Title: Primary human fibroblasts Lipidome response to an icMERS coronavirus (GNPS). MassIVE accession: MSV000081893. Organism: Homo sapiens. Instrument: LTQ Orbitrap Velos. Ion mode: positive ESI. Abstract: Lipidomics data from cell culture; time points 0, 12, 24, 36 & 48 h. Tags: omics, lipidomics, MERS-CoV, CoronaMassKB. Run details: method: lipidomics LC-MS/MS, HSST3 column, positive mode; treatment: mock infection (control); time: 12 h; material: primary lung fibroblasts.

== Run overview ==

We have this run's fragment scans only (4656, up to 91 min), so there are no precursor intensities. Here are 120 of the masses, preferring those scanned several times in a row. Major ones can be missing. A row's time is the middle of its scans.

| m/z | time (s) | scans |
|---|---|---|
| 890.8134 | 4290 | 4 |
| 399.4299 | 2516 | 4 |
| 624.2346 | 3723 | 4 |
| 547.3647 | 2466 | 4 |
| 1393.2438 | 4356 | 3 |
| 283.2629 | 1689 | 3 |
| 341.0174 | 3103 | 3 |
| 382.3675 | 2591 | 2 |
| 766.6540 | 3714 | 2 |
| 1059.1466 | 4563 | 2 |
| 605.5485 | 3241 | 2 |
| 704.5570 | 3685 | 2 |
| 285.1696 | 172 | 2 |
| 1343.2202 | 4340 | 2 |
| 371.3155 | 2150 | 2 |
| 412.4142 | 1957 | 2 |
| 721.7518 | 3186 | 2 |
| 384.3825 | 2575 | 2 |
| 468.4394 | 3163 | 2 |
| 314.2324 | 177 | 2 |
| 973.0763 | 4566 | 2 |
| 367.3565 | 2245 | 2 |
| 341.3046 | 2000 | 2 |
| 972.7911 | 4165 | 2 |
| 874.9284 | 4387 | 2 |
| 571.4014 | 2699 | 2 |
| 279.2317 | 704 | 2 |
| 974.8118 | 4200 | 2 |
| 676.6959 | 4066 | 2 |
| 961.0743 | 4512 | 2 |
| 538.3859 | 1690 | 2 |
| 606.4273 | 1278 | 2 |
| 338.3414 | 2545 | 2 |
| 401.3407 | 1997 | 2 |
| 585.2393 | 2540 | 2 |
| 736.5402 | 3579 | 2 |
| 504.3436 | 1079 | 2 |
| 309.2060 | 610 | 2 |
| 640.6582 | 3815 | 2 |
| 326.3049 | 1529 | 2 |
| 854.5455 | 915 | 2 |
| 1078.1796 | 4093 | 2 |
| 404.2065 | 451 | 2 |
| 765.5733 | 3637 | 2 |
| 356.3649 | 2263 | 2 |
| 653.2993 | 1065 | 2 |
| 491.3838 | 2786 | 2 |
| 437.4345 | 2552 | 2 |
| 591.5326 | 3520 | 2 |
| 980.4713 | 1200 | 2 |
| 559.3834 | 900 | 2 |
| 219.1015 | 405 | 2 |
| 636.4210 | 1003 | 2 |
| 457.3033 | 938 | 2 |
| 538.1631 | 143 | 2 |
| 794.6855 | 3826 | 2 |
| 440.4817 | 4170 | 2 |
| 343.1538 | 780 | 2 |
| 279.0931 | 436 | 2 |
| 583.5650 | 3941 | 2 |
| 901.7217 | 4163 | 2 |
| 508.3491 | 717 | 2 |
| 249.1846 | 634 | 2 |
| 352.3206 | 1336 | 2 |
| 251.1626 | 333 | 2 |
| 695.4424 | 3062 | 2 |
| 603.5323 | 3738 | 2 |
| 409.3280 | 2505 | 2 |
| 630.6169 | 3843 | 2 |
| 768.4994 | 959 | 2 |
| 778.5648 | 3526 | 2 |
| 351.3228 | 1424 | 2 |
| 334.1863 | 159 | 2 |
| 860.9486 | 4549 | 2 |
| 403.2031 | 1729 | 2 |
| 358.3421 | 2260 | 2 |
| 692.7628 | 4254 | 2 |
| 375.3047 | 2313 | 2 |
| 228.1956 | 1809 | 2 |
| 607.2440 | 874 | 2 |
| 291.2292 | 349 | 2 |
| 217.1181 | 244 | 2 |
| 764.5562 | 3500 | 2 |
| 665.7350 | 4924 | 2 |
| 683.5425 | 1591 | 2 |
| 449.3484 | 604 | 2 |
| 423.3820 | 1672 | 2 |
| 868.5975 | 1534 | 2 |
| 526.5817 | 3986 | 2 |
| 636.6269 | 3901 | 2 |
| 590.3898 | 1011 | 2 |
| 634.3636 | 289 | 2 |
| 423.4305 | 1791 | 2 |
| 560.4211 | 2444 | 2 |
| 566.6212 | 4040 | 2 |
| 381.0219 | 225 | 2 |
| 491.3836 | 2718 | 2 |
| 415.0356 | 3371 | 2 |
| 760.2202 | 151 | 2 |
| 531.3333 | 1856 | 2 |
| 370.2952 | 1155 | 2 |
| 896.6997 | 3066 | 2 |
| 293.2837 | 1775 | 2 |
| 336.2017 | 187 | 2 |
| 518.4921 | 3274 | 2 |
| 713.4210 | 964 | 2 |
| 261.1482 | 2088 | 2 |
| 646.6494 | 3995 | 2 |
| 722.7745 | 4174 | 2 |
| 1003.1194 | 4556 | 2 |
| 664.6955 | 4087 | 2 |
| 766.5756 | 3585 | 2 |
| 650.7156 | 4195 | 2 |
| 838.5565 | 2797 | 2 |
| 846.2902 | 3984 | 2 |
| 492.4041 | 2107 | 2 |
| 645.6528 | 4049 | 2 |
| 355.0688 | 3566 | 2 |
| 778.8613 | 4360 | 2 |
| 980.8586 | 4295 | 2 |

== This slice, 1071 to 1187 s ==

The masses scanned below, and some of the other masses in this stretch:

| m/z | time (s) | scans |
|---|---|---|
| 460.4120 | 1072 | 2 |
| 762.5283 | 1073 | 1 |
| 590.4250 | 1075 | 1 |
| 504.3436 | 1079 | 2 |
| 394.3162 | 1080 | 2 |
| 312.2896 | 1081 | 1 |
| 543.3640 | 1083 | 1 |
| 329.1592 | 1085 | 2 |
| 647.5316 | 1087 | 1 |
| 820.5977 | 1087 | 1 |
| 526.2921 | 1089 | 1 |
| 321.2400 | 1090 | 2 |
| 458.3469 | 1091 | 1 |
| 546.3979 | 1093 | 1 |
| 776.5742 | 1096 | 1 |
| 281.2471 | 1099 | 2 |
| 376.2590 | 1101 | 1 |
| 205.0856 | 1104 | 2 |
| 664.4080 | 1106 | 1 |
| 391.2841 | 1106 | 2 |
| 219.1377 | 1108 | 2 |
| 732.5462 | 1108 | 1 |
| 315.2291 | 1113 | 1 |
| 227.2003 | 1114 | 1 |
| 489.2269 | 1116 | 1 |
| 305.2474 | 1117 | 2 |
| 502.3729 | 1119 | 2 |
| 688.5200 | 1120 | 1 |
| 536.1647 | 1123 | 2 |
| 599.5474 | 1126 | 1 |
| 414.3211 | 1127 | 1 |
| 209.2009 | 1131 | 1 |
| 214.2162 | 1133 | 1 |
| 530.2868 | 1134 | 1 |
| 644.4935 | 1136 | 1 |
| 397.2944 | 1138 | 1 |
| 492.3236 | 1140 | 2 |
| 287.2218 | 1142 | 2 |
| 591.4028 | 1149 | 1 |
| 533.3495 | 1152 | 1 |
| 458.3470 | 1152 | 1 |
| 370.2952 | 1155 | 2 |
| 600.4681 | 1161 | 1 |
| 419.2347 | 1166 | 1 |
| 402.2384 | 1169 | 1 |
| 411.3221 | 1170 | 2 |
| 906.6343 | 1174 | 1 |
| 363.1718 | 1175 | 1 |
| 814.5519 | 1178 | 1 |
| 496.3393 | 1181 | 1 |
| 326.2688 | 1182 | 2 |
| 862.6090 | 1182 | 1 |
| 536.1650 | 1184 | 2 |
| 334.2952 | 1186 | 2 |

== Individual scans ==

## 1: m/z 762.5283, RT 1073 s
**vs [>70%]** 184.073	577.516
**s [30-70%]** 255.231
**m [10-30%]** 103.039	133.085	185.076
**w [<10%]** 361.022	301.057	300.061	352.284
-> Lipid: PS 34:1 (C40H76NO10P, [M+H]+).
Peaks:
- 577.516 = C37H69O4+ loss of C3H8NO6P
- 352.284 = C21H38NO3+
- 300.061 = C12H15NO6P+
- 255.231 = C16H31O2+
- 103.039 = C4H7O3+

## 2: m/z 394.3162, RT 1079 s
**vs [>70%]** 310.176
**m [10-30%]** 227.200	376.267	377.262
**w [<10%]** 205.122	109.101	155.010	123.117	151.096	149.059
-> Low-mass fragments fit 123.117 C9H15+, 109.101 C8H13+.

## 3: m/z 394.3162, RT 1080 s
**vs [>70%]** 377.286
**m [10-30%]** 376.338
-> Ranked ion formulas (unconfirmed): C20H44NO6+ 0.77. If right, neutral C20H40O6, [M+NH4]+.

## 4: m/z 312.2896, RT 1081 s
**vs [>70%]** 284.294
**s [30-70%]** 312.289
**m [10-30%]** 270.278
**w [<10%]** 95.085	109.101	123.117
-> C19H38NO2+; most likely C19H37NO2 as [M+H]+. No structure assigned. Estimated probability 0.73.
Candidates for C19H37NO2 [M+H]+, with the chance of each:
- N-formyloctadecanamide, CCCCCCCCCCCCCCCCCC(=O)NC=O: 0.12
- something else: 0.88
Peaks:
- 312.289 = C19H38NO2+ precursor
- 284.294 = C18H38NO+ loss of CO
- 270.278 = C17H36NO+ loss of C2H2O
- 123.117 = C9H15+ loss of C10H23NO2
- 109.101 = C8H13+
- 95.085 = C7H11+

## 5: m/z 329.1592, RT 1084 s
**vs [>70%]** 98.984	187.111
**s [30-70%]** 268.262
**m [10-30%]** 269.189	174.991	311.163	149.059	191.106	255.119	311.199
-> Ion formula probably C16H25O7+. The call may need more than this one scan.

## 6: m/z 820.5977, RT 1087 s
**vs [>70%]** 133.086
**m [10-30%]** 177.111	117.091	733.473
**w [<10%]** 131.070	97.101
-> C40H86NO15+; most likely C40H82O15 as [M+NH4]+. No structure assigned. Estimated probability 0.95. Class: Organooxygen compounds.
Candidates for C40H82O15 [M+NH4]+, with the chance of each:
- CCCCCCCCCCCCOCCOCCOCCOCCOCCOCCOCCOCCOCCOCCOCCOCCOCCOCCO: 0.45
- something else: 0.55
Peaks:
- 177.111 = C8H17O4+
- 133.086 = C6H13O3+
- 131.070 = C6H11O3+
- 117.091 = C6H13O2+
- 97.101 = C7H13+

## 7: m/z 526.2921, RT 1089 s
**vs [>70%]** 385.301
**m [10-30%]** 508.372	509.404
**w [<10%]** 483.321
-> Ion formula probably C27H45NO7P+. Estimated probability 0.79. Class: Glycerophospholipids. This scan alone may not settle the call.

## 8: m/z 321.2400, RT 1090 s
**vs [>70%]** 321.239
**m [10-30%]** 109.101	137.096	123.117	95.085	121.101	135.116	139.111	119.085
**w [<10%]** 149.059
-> Ion formula probably C18H34NaO3+. The call may need more than this one scan. Estimated probability 0.60.
Peaks:
- 321.239 = C18H34NaO3+ precursor
- 139.111 = C9H15O+ loss of C9H19NaO2
- 137.096 = C9H13O+
- 135.116 = C10H15+
- 123.117 = C9H15+ loss of C9H19NaO3
- 121.101 = C9H13+
- 119.085 = C9H11+
- 109.101 = C8H13+
- 95.085 = C7H11+

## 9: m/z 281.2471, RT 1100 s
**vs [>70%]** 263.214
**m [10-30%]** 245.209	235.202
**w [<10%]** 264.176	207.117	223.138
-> The ion is C18H33O2+. This scan alone may not settle the call. Much of the strong signal is not assigned to this ion.

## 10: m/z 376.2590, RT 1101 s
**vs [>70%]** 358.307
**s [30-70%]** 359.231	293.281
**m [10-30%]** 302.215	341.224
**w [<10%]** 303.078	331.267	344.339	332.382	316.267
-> Losses from the precursor: NH3 to 359.231, H2O + NH3 to 341.224.

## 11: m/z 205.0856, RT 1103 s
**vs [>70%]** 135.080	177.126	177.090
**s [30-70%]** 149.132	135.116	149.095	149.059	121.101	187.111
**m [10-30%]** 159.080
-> The ion is C12H13O3+. Estimated probability 0.94.
Peaks:
- 177.090 = C11H13O2+ loss of CO
- 159.080 = C11H11O+ loss of CH2O2
- 149.095 = C10H13O+ loss of C2O2
- 149.059 = C9H9O2+ loss of C3H4O
- 135.080 = C9H11O+ loss of C3H2O2
- 121.101 = C9H13+ loss of C3O3

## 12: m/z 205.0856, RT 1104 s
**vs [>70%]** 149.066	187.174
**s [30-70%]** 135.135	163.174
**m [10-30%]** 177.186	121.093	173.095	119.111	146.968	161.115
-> The ion is C12H13O3+. This scan alone may not settle the call. Much of the strong signal is not assigned to this ion.

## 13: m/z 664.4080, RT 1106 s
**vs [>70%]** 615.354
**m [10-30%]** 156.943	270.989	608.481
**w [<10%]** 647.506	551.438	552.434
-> Ranked ion formulas (unconfirmed): C33H62NO10S+ 0.09.

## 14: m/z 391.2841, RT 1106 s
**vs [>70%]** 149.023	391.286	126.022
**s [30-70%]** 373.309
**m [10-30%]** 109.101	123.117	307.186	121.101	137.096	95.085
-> Ion formula probably C24H39O4+. Estimated probability 0.86.
Peaks:
- 391.286 = C24H39O4+ precursor
- 149.023 = C8H5O3+
- 137.096 = C9H13O+
- 123.117 = C9H15+
- 121.101 = C9H13+
- 109.101 = C8H13+
- 95.085 = C7H11+

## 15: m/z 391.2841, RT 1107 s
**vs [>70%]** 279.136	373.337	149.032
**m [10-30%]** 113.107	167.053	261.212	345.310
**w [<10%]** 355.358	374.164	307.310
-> Ion formula probably C24H39O4+. This scan alone may not settle the call. Much of the strong signal is not assigned to this ion.

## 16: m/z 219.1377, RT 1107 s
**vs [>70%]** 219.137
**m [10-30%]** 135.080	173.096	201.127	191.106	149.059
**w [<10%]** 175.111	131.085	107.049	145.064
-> The ion is C14H19O2+. Estimated probability 0.99.
Peaks:
- 219.137 = C14H19O2+ precursor
- 201.127 = C14H17O+ loss of H2O
- 191.106 = C12H15O2+ loss of C2H4
- 175.111 = C12H15O+ loss of C2H4O
- 173.096 = C12H13O+ loss of C2H6O
- 149.059 = C9H9O2+ loss of C5H10
- 145.064 = C10H9O+ loss of C4H10O
- 135.080 = C9H11O+ loss of C5H8O
- 131.085 = C10H11+ loss of C4H8O2
- 107.049 = C7H7O+ loss of C7H12O

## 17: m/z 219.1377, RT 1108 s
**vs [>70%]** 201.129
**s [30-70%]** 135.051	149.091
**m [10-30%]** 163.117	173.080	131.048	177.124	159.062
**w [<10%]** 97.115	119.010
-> Ion formula probably C14H19O2+. Much of the strong signal is not assigned to this ion.

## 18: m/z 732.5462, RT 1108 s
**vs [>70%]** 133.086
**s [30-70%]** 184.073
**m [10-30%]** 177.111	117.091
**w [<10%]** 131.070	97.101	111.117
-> Ranked ion formulas (unconfirmed): C40H79NO8P+ 0.20.

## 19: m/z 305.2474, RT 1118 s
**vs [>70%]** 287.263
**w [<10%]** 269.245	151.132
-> The ion is C20H33O2+. This scan alone may not settle the call. Much of the strong signal is not assigned to this ion.

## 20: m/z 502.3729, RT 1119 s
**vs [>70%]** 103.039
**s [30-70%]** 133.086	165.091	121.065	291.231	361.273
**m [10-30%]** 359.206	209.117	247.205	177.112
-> [M+NH4]+ of C27H48O7; a weak lead is CCCCCCCCCc1ccc(OCCOCCOCCOCCOCCOCCO)cc1 or something close to it. Estimated probability 0.51.
Candidates for C27H48O7 [M+NH4]+, with the chance of each:
- CCCCCCCCCc1ccc(OCCOCCOCCOCCOCCOCCO)cc1: 0.11
- CCCCCCC(C)(C)c1ccc(OCCOCCOCCOCCOCCOCCO)cc1: 0.09
- something else: 0.80
Peaks:
- 359.206 = C18H31O7+ loss of C9H21N
- 247.205 = C17H27O+
- 209.117 = C12H17O3+
- 165.091 = C10H13O2+
- 121.065 = C8H9O+
- 103.039 = C4H7O3+

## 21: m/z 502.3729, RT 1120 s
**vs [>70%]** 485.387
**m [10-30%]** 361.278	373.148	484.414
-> The ion is C27H52NO7+. This scan alone may not settle the call. Much of the strong signal is not assigned to this ion.

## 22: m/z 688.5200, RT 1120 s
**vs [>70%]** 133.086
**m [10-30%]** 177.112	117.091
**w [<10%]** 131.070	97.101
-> [M+NH4]+ of C34H70O12; a weak lead is CCCCCCCCCCCCOCCOCCOCCOCCOCCOCCOCCOCCOCCOCCOCCO or something close to it. Estimated probability 0.53. Class: Organooxygen compounds.
Candidates for C34H70O12 [M+NH4]+, with the chance of each:
- CCCCCCCCCCCCOCCOCCOCCOCCOCCOCCOCCOCCOCCOCCOCCO: 0.40
- something else: 0.60
Peaks:
- 177.112 = C8H17O4+
- 133.086 = C6H13O3+
- 131.070 = C6H11O3+
- 117.091 = C6H13O2+
- 97.101 = C7H13+

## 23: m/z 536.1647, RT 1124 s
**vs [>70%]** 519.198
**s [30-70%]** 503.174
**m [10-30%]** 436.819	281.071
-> Likely siloxane background ion. This scan alone may not settle the call. Estimated probability 0.93.

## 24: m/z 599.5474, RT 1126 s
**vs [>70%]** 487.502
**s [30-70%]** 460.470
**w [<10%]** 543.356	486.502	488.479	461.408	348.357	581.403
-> The ion is C35H67N8+. This scan alone may not settle the call.

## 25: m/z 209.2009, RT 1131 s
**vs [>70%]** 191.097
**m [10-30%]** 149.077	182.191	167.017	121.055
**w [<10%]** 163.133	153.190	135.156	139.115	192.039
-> The ion is C13H25N2+. This scan alone may not settle the call. Much of the strong signal is not assigned to this ion.

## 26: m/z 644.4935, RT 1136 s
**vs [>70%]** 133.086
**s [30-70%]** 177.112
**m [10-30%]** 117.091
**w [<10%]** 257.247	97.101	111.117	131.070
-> [M+NH4]+ of C32H66O11; a weak lead is CCCCCCCCCCCCOCCOCCOCCOCCOCCOCCOCCOCCOCCOCCO or something close to it. Estimated probability 0.53. Class: Organooxygen compounds.
Candidates for C32H66O11 [M+NH4]+, with the chance of each:
- CCCCCCCCCCCCOCCOCCOCCOCCOCCOCCOCCOCCOCCOCCO: 0.40
- something else: 0.60
Peaks:
- 257.247 = C16H33O2+
- 177.112 = C8H17O4+
- 133.086 = C6H13O3+
- 131.070 = C6H11O3+
- 117.091 = C6H13O2+
- 111.117 = C8H15+
- 97.101 = C7H13+

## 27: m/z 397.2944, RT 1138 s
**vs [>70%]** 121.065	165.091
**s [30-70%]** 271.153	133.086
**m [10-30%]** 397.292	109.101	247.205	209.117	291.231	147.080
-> [M+H]+ of C23H40O5; a weak lead is nonoxynol 4, CCCCCCCCCc1ccc(OCCOCCOCCOCCO)cc1 or something close to it. Estimated probability 0.51.
Peaks:
- 397.292 = C23H41O5+ precursor
- 291.231 = C19H31O2+ loss of C4H10O3
- 271.153 = C14H23O5+ loss of C9H18
- 247.205 = C17H27O+ loss of C6H14O4
- 209.117 = C12H17O3+ loss of C11H24O2
- 165.091 = C10H13O2+
- 147.080 = C10H11O+
- 121.065 = C8H9O+
- 109.101 = C8H13+

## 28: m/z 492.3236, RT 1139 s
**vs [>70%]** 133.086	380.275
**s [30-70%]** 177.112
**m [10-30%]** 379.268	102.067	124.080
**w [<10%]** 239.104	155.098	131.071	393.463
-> Ion formula probably C28H47NO4P+. Another ion of the same compound would help confirm this.

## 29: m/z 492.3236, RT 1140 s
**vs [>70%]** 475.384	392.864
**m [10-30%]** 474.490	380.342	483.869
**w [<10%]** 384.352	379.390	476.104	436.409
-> The ion is C28H47NO4P+. Another ion of the same compound would help confirm this. Much of the strong signal is not assigned to this ion.

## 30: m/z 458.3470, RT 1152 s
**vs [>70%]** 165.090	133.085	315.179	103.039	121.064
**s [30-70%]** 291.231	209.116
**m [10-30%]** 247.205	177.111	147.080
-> [M+NH4]+ of C25H44O6; a weak lead is CCCCCCC(C)(C)c1ccc(OCCOCCOCCOCCOCCO)cc1 or something close to it. Estimated probability 0.52.
Candidates for C25H44O6 [M+NH4]+, with the chance of each:
- CCCCCCC(C)(C)c1ccc(OCCOCCOCCOCCOCCO)cc1: 0.26
- CCCCCCCCCc1ccc(OCCOCCOCCOCCOCCO)cc1: 0.11
- CCCCCC(C)(CC)c1ccc(OCCOCCOCCOCCOCCO)cc1: 0.04
- CCC(C)CCC(CC)c1ccc(OCCOCCOCCOCCOCCO)cc1: 0.04
- something else: 0.55
Peaks:
- 315.179 = C16H27O6+ loss of C9H21N
- 247.205 = C17H27O+
- 209.116 = C12H17O3+
- 165.090 = C10H13O2+
- 147.080 = C10H11O+
- 121.064 = C8H9O+
- 103.039 = C4H7O3+

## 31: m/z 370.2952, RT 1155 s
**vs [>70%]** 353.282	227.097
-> The ion is C21H40NO4+. This scan alone may not settle the call. Much of the strong signal is not assigned to this ion.

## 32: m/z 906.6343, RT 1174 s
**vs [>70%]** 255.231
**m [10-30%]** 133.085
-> [M+NH4]+ of C44H88O17; a weak lead is CCCCCCCCCCCCCC(=O)OCCOCCOCCOCCOCCOCCOCCOCCOCCOCCOCCOCCOCCOCCOCCO or something close to it. Estimated probability 0.51.
Candidates for C44H88O17 [M+NH4]+, with the chance of each:
- CCCCCCCCCCCCCC(=O)OCCOCCOCCOCCOCCOCCOCCOCCOCCOCCOCCOCCOCCOCCOCCO: 0.32
- something else: 0.68
Peaks:
- 255.231 = C16H31O2+
- 133.085 = C6H13O3+

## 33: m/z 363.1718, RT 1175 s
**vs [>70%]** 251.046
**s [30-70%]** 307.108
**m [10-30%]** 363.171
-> Ion formula probably C20H28O4P+. Estimated probability 0.54. Class: Organic phosphoric acids and derivatives.
Candidates for C20H27O4P [M+H]+, with the chance of each:
- bis(4-tert-butylphenyl) hydrogen phosphate, CC(C)(C)c1ccc(OP(=O)(O)Oc2ccc(C(C)(C)C)cc2)cc1: 0.23
- bis(2-tert-butylphenyl) hydrogen phosphate, CC(C)(C)c1ccccc1OP(=O)(O)Oc1ccccc1C(C)(C)C: 0.08
- something else: 0.69
Peaks:
- 363.171 = C20H28O4P+ precursor
- 307.108 = C16H20O4P+ loss of C4H8
- 251.046 = C12H12O4P+ loss of C8H16

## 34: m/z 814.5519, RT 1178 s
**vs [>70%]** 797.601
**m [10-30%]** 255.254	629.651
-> Ion formula probably C42H82NNaO10P+. Much of the strong signal is not assigned to this ion.

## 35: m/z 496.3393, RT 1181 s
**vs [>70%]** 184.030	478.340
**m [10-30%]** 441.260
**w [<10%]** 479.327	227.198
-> The ion is C24H51NO7P+. Much of the strong signal is not assigned to this ion.

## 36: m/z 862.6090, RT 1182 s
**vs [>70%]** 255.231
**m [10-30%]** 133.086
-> [M+NH4]+ of C42H84O16; a weak lead is CCCCCCCCCCCCCC(=O)OCCOCCOCCOCCOCCOCCOCCOCCOCCOCCOCCOCCOCCOCCO or something close to it. Estimated probability 0.52. Class: Fatty Acyls.
Candidates for C42H84O16 [M+NH4]+, with the chance of each:
- CCCCCCCCCCCCCC(=O)OCCOCCOCCOCCOCCOCCOCCOCCOCCOCCOCCOCCOCCOCCO: 0.48
- something else: 0.52
Peaks:
- 255.231 = C16H31O2+
- 133.086 = C6H13O3+

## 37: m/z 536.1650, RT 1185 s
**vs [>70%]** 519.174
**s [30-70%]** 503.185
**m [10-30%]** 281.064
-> Likely siloxane background ion. This scan alone may not settle the call. Estimated probability 0.93.

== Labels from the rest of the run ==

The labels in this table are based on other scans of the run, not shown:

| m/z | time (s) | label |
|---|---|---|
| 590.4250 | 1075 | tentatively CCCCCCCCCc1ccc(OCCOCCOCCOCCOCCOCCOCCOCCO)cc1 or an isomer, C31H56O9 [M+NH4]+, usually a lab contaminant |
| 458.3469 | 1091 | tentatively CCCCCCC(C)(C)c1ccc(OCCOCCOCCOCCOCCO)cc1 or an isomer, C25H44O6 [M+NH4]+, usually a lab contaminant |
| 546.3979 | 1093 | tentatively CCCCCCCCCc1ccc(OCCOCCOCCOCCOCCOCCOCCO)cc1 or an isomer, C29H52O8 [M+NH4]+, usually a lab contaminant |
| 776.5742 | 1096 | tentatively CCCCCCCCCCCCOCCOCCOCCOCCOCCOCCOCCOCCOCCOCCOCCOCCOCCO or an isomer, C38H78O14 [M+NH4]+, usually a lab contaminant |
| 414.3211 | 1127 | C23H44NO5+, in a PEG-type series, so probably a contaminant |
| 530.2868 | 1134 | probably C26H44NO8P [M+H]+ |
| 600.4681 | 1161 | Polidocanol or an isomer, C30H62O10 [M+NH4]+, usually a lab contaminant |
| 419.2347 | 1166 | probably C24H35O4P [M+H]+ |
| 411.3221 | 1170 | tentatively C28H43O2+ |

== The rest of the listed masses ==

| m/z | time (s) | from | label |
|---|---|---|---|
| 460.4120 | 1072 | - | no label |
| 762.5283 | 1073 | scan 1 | PS 34:1, C40H76NO10P [M+H]+ |
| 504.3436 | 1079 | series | probably an ethoxylated polymer, one of a series with steps of C2H4O |
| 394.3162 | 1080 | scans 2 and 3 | no label |
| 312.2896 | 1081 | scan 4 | probably C19H37NO2 [M+H]+ |
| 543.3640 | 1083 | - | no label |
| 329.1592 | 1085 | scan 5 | tentatively C16H25O7+ |
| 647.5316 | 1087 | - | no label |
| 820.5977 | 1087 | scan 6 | probably C40H82O15 [M+NH4]+ |
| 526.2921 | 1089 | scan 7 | tentatively C27H45NO7P+ |
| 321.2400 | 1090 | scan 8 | tentatively C18H34NaO3+ |
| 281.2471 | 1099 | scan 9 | probably C18H33O2+ (the spectrum may be mixed) |
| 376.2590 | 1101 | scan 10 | no label |
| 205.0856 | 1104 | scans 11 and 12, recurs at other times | C12H13O3+ (perhaps background, or a peak's tail) |
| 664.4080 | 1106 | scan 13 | no label |
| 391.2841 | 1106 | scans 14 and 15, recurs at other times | tentatively C24H39O4+ (perhaps background, or a peak's tail) |
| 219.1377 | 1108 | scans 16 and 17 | C14H19O2+ |
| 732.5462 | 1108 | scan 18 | no label |
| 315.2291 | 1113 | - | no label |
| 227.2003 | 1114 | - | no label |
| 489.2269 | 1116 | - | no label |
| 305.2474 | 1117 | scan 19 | probably C20H33O2+ (the spectrum may be mixed) |
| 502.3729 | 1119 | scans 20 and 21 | tentatively CCCCCCCCCc1ccc(OCCOCCOCCOCCOCCOCCO)cc1 or an isomer, C27H48O7 [M+NH4]+, usually a lab contaminant |
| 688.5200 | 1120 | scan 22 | tentatively CCCCCCCCCCCCOCCOCCOCCOCCOCCOCCOCCOCCOCCOCCOCCO or an isomer, C34H70O12 [M+NH4]+, usually a lab contaminant |
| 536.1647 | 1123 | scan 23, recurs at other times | probably a siloxane background ion (perhaps background, or a peak's tail) |
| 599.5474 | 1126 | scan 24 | probably C35H67N8+ |
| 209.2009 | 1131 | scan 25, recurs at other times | probably C13H25N2+ (the spectrum may be mixed) (perhaps background, or a peak's tail) |
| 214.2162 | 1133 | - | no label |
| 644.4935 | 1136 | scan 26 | tentatively CCCCCCCCCCCCOCCOCCOCCOCCOCCOCCOCCOCCOCCOCCO or an isomer, C32H66O11 [M+NH4]+, usually a lab contaminant |
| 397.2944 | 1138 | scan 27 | tentatively nonoxynol 4 or an isomer, C23H40O5 [M+H]+, usually a lab contaminant |
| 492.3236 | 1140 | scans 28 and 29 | tentatively C28H47NO4P+ |
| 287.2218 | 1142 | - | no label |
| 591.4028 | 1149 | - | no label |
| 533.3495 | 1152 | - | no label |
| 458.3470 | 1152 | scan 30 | tentatively CCCCCCC(C)(C)c1ccc(OCCOCCOCCOCCOCCO)cc1 or an isomer, C25H44O6 [M+NH4]+, usually a lab contaminant |
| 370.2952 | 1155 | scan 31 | probably C21H40NO4+ (the spectrum may be mixed), in a PEG-type series, so probably a contaminant |
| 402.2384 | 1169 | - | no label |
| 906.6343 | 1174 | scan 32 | tentatively CCCCCCCCCCCCCC(=O)OCCOCCOCCOCCOCCOCCOCCOCCOCCOCCOCCOCCOCCOCCOCCO or an isomer, C44H88O17 [M+NH4]+, usually a lab contaminant |
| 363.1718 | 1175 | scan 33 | tentatively C20H28O4P+ |
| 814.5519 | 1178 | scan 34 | tentatively C42H82NNaO10P+ (the spectrum may be mixed) |
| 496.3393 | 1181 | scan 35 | probably C24H51NO7P+ (the spectrum may be mixed) |
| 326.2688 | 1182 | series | probably an ethoxylated polymer, one of a series with steps of C2H4O |
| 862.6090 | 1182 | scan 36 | tentatively CCCCCCCCCCCCCC(=O)OCCOCCOCCOCCOCCOCCOCCOCCOCCOCCOCCOCCOCCOCCO or an isomer, C42H84O16 [M+NH4]+, usually a lab contaminant |
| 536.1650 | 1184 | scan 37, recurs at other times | probably a siloxane background ion (perhaps background, or a peak's tail) |
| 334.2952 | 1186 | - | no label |